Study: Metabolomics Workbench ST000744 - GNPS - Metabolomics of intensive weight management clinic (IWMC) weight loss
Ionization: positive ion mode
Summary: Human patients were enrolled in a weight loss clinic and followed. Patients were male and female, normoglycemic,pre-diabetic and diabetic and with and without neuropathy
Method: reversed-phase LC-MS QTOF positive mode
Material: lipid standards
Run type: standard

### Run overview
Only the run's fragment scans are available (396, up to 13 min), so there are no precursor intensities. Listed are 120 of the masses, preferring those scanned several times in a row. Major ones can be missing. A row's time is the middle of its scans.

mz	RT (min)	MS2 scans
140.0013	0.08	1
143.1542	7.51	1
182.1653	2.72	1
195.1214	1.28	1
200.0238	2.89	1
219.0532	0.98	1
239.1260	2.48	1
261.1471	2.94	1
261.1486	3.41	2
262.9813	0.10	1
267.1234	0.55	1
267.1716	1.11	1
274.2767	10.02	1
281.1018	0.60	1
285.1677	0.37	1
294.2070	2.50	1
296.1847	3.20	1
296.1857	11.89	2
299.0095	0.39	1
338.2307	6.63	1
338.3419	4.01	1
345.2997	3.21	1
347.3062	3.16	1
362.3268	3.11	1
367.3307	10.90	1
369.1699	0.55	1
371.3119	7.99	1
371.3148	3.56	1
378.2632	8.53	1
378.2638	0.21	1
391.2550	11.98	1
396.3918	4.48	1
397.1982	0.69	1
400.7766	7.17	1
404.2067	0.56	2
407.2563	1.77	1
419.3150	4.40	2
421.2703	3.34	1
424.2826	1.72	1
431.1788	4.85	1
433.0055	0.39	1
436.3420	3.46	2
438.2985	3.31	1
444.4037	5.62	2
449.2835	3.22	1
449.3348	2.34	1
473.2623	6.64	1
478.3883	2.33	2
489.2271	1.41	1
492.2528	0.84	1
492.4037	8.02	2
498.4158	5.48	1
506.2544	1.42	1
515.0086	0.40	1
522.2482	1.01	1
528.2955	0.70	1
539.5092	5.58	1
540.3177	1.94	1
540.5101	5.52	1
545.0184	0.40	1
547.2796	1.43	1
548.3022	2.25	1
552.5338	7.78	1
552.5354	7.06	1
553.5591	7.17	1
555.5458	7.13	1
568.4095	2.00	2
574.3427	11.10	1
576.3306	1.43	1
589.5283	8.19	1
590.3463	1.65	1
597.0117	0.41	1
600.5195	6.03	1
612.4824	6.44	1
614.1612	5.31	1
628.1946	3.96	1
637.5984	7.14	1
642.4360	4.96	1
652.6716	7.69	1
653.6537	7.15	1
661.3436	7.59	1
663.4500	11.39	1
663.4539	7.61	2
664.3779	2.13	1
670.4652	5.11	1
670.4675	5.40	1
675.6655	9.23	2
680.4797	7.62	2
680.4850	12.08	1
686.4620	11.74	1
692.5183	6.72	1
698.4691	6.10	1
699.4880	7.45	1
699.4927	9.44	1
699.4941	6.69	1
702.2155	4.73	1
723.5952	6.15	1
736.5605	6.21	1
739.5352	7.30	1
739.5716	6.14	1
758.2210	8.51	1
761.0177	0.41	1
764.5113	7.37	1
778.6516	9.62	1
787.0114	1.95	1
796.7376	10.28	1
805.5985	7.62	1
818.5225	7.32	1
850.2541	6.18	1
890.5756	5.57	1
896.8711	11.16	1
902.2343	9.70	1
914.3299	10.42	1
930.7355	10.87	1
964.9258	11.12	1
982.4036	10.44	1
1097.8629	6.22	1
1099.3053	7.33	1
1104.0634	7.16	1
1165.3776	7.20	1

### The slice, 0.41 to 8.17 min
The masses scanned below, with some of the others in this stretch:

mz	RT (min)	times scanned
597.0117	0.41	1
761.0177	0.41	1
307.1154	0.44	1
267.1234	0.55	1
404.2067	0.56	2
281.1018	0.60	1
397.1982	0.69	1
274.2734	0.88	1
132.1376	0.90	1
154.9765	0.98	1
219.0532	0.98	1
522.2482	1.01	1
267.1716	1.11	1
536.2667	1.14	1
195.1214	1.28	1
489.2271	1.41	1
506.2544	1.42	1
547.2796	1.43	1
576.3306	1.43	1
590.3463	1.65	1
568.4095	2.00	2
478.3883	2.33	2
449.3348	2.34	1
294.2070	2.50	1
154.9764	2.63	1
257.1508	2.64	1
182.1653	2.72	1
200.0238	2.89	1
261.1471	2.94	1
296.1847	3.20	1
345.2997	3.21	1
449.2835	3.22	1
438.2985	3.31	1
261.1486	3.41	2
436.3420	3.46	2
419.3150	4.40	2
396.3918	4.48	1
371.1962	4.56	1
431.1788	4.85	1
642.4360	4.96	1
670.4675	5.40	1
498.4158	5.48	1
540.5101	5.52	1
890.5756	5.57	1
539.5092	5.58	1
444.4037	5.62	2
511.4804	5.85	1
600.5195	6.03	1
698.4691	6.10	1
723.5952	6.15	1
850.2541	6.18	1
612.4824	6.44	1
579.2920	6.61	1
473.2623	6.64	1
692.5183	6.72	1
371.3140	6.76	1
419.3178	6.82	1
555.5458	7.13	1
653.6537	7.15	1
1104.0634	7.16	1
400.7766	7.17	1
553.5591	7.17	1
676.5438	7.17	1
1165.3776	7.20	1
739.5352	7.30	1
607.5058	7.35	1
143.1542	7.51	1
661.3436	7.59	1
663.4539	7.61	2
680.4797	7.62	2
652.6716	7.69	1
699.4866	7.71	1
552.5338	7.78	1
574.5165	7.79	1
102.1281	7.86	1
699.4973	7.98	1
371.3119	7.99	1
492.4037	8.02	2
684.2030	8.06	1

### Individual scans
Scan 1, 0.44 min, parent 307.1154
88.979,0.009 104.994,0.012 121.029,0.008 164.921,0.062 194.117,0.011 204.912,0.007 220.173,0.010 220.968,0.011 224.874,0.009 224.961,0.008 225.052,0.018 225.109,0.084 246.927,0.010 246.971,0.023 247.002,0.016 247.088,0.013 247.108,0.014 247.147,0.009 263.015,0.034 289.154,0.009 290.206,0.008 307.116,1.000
Best ion formula, uncertain: C14H20NaO6+.

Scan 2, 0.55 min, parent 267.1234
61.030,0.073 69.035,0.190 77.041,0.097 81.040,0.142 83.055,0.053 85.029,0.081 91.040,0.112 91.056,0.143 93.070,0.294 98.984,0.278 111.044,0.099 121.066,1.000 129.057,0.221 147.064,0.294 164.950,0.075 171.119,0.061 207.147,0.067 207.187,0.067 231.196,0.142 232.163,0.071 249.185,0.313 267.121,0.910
Mass differences fit C6H10O4 to 121.066. Low-mass fragments fit 121.066 C8H9O+, 93.070 C7H9+, 85.029 C4H5O2+. Formula: undetermined. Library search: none.

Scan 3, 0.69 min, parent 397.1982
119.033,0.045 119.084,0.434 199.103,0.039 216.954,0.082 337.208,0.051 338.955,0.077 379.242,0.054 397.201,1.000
Ion formula C24H29O5+; adduct and structure open. This scan alone may not settle the call. Estimated probability 0.94.
Assigned peaks: 119.033 C4H7O4+; 119.084 C9H11+; 397.201 precursor
Possible structures for C24H30O6 [M+H-H2O]+ (probability): 17% Dimethyldibenzylidene sorbitol, Cc1ccc(C2OC3COC(c4ccc(C)c(C)c4)OC3C(C(O)CO)O2)cc1C; 6% Cc1ccc(C)c(C2OC3COC(c4cc(C)ccc4C)OC3C(C(O)CO)O2)c1; 77% not listed

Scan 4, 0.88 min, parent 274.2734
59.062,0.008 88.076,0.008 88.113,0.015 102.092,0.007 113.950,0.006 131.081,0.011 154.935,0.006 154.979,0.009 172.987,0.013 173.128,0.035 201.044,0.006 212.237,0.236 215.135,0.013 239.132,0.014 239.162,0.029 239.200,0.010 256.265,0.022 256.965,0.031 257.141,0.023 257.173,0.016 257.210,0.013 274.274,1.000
C16H36NO2+; most likely C16H35NO2 as [M+H]+. No structure assigned. Estimated probability 0.83.
Assigned peaks: 88.113 C5H14N+; 212.237 C14H30N+; 256.265 C16H34NO+; 274.274 precursor

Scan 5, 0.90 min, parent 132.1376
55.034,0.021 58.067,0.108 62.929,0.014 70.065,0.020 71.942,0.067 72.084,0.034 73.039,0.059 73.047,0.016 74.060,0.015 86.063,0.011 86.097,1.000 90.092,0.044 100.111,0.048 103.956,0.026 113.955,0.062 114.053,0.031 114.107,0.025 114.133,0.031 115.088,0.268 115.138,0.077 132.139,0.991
Low-mass fragments fit 86.097 C5H12N+. Often a marker: 86.097 (leucine or isoleucine immonium); isomers are possible. Ranked ion formulas (unconfirmed): C7H18NO+, score 0.25. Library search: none.

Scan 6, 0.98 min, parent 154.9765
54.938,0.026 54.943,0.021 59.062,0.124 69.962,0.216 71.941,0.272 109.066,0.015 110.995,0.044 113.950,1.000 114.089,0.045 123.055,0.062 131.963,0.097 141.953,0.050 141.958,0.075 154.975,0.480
Reads as inorganic or metal-containing ion. Estimated probability 0.80.

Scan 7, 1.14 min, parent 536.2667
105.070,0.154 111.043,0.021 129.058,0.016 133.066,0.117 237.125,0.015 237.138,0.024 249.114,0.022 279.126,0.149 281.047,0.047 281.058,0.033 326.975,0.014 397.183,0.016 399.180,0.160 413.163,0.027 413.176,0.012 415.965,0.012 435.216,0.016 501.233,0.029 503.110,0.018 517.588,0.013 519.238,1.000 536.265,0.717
Mass differences fit NH3 to 519.238. Low-mass fragments fit 105.070 C8H9+. Formula: undetermined. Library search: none.

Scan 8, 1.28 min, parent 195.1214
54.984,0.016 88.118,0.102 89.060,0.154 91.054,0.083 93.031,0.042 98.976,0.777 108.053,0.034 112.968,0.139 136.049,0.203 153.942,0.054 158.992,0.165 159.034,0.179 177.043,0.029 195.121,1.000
Low-mass fragments fit 91.054 C7H7+, 89.060 C4H9O2+. Often a marker: 89.060 (polyethylene glycol unit); isomers are possible. Formula: undetermined. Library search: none.

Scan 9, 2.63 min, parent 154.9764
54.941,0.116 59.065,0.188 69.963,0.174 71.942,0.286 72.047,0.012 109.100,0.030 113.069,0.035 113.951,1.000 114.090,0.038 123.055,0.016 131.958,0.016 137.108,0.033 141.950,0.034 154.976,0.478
Reads as inorganic or metal-containing ion. Estimated probability 0.80.

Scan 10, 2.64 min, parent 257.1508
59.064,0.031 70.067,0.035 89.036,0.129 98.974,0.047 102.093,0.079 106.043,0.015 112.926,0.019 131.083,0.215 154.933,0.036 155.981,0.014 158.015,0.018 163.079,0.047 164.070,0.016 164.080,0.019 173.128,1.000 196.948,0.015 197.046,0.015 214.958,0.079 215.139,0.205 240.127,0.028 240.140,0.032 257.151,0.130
Mass differences fit C2H2O to 215.139. Ranked ion formulas (unconfirmed): C12H21N2O4+, score 0.14. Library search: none.

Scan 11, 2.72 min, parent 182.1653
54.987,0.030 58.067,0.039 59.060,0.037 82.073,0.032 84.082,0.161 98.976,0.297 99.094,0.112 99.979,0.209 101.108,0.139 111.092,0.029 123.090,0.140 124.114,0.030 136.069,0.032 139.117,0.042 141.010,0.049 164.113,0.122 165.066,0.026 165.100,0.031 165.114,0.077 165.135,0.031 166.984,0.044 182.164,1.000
Best ion formula, uncertain: C10H20N3+. This spectrum alone may not be enough to confirm it.

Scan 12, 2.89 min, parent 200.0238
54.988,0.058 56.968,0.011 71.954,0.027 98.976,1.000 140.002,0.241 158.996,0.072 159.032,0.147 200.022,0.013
Likely calcium adduct ion: CaC6H10NO4+. Estimated probability 0.80.

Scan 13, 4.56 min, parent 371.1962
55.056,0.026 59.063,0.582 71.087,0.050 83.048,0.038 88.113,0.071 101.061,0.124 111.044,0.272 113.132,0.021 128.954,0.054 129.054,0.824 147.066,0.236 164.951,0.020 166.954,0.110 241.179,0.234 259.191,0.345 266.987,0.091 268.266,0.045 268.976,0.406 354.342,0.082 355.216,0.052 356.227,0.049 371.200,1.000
Low-mass fragments fit 101.061 C5H9O2+, 88.113 C5H14N+. Formula: undetermined. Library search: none.

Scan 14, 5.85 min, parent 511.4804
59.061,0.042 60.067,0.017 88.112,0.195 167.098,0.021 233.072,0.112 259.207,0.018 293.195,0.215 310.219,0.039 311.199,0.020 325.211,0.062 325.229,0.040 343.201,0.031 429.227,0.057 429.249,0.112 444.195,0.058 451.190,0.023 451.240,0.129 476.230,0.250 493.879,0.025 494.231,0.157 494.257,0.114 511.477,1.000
Low-mass fragments fit 88.112 C5H14N+, 59.061 C2H7N2+. Formula: undetermined. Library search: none.

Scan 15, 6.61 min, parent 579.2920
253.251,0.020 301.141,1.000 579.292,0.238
Best ion formula, uncertain: C32H44NaO8+. Estimated probability 0.58.

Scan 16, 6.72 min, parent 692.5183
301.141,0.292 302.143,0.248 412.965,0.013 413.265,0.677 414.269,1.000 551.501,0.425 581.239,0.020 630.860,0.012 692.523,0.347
Best ion formula, uncertain: C37H75NO8P+. Estimated probability 0.85. Class: Glycerophospholipids.
Assigned peaks: 413.265 C19H42O7P+; 551.501 C35H67O4+; 692.523 precursor

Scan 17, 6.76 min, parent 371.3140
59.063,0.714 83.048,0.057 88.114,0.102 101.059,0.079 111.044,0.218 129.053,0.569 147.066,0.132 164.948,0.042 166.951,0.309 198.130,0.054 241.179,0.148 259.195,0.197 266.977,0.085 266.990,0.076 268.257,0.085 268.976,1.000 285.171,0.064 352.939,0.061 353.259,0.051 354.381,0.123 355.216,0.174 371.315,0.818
Best ion formula, uncertain: C22H43O4+. This spectrum alone may not be enough to confirm it.

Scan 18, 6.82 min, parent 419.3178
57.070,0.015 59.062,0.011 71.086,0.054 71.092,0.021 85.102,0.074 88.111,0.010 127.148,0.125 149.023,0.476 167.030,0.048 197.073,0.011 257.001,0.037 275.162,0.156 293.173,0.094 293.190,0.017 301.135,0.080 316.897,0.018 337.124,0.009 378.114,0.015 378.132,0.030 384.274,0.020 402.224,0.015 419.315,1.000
Likely Diisononyl phthalate, CC(C)CCCCCCOC(=O)c1ccccc1C(=O)OCCCCCCC(C)C or a close isomer (C26H42O4, [M+H]+). Estimated probability 0.74. Class: Benzene and substituted derivatives.
Assigned peaks: 71.086 C5H11+; 85.102 C6H13+; 127.148 C9H19+; 149.023 C8H5O3+; 275.162 C17H23O3+; 293.173 C17H25O4+; 419.315 precursor

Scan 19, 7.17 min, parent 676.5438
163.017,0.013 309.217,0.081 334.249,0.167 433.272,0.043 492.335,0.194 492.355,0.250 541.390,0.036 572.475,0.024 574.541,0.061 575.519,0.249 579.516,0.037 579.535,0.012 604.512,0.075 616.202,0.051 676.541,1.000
Ranked ion formulas (unconfirmed): C41H75NO4P+, score 0.10. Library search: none.

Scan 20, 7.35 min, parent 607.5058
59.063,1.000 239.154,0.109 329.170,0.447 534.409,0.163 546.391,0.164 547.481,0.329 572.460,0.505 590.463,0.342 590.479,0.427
Mass differences fit NH3 to 590.479, C2H4O2 to 547.481. Formula: undetermined. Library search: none.

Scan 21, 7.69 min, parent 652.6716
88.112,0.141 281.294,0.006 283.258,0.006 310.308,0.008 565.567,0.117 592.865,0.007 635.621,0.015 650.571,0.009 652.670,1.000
Low-mass fragments fit 88.112 C5H14N+. Ranked ion formulas (unconfirmed): C46H86N+, score 0.21. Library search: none.

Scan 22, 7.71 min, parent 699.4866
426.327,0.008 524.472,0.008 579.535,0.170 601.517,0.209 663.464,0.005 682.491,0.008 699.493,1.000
Likely the lipid PA 34:0 (C37H73O8P, [M+Na]+). Estimated probability 0.87.
Assigned peaks: 579.535 C35H72NaO4+; 601.517 C37H70NaO4+; 699.493 precursor

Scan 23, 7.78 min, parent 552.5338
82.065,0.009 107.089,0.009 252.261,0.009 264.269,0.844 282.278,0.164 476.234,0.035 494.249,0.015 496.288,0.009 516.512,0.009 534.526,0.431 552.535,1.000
The fragments point to ceramide: Cer 18:1;O2/17:0, C35H69NO3, [M+H]+. Double-bond positions are not determined.
Assigned peaks: 264.269 C18H34N+; 282.278 C18H36NO+; 534.526 C35H68NO2+; 552.535 precursor

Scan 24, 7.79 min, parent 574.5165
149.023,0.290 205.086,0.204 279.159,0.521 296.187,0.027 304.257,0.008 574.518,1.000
Appears at about the same time as scan 23, and together they fit one molecule, C35H69NO3, as [M+H]+ there and [M+Na]+ here. That would make the ion C35H69NNaO3+.

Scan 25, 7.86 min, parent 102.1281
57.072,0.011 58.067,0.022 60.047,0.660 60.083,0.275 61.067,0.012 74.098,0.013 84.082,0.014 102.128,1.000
Best ion formula, uncertain: C6H16N+.

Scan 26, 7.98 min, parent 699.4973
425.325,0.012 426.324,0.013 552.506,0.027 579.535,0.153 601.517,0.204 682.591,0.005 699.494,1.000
Likely the lipid PA 34:0 (C37H73O8P, [M+Na]+). Estimated probability 0.87.
Assigned peaks: 579.535 C35H72NaO4+; 601.517 C37H70NaO4+; 699.494 precursor

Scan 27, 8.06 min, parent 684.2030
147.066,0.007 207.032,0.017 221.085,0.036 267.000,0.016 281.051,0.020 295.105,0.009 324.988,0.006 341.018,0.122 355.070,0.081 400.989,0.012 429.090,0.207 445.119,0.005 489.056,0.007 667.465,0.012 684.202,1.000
Reads as siloxane background ion. Estimated probability 0.95.

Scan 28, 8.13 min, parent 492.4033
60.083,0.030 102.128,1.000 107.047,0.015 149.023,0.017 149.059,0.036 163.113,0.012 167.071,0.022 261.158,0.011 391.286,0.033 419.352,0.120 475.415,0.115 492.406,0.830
Best ion formula, uncertain: C30H54NO4+. Estimated probability 0.73.
Assigned peaks: 102.128 C6H16N+; 419.352 C27H47O3+; 492.406 precursor

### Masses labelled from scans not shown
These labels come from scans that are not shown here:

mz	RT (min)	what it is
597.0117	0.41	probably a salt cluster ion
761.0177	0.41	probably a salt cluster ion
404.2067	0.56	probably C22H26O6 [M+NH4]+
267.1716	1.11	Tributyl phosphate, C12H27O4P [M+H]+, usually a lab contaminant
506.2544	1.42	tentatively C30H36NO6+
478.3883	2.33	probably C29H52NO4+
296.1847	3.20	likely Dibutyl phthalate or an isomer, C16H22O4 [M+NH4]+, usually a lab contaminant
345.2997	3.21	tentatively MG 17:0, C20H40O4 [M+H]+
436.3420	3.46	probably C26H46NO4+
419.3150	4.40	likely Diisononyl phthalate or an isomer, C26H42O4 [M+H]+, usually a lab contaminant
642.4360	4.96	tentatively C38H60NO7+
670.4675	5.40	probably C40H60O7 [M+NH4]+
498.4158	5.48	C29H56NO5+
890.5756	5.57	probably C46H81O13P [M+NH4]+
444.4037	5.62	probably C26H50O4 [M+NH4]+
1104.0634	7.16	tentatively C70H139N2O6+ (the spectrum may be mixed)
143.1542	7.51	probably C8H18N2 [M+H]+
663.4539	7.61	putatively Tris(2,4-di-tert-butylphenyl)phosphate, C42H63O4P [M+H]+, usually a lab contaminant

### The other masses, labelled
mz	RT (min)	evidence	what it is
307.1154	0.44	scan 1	tentatively C14H20NaO6+
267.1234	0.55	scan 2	no label
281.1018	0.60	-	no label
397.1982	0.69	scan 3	probably C24H29O5+
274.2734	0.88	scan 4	probably C16H35NO2 [M+H]+
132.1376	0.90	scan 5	no label
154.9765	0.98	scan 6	probably an inorganic or metal-containing ion
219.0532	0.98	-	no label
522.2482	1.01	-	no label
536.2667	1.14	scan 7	no label
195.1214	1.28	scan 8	no label
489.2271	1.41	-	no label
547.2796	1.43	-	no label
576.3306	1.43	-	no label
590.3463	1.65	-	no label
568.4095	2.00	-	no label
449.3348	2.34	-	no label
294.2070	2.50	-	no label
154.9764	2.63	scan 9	probably an inorganic or metal-containing ion
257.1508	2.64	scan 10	no label
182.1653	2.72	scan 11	tentatively C10H20N3+
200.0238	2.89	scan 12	probably a calcium adduct ion
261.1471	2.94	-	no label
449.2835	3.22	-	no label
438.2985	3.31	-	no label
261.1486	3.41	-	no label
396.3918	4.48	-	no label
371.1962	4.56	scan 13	no label
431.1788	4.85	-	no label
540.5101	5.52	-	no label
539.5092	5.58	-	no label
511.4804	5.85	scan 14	no label
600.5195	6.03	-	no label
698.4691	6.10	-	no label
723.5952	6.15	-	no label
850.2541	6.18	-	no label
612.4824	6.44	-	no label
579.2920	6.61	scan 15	tentatively C32H44NaO8+
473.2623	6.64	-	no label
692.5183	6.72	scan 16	tentatively C37H75NO8P+
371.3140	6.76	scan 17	tentatively C22H43O4+
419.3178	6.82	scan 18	likely Diisononyl phthalate or an isomer, C26H42O4 [M+H]+, usually a lab contaminant
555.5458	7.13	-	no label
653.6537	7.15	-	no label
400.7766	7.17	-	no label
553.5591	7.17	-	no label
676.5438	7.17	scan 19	no label
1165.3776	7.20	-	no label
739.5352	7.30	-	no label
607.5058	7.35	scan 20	no label
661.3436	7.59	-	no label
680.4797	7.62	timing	probably [M+NH4]+ of the molecule that gives 663.4539 (putatively Tris(2,4-di-tert-butylphenyl)phosphate), usually a lab contaminant
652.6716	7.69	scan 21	no label
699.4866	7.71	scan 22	likely PA 34:0, C37H73O8P [M+Na]+
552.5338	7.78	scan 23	Cer 18:1;O2/17:0, C35H69NO3 [M+H]+
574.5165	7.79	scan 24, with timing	probably [M+Na]+ of the molecule that gives 552.5338 (Cer 18:1;O2/17:0)
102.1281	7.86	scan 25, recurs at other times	tentatively C6H16N+ (perhaps background, or a peak's tail)
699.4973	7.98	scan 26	likely PA 34:0, C37H73O8P [M+Na]+
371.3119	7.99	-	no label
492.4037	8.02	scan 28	tentatively C30H54NO4+
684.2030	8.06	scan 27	probably a siloxane background ion

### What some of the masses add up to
- At 7.61 min, 2 masses probably come from one molecule, putatively Tris(2,4-di-tert-butylphenyl)phosphate (C42H63O4P), usually a lab contaminant: 663.4539 [M+H]+ and 680.4797 [M+NH4]+.
- At 7.78 min, 2 masses probably come from one molecule, Cer 18:1;O2/17:0 (C35H69NO3): 552.5338 [M+H]+ and 574.5165 [M+Na]+.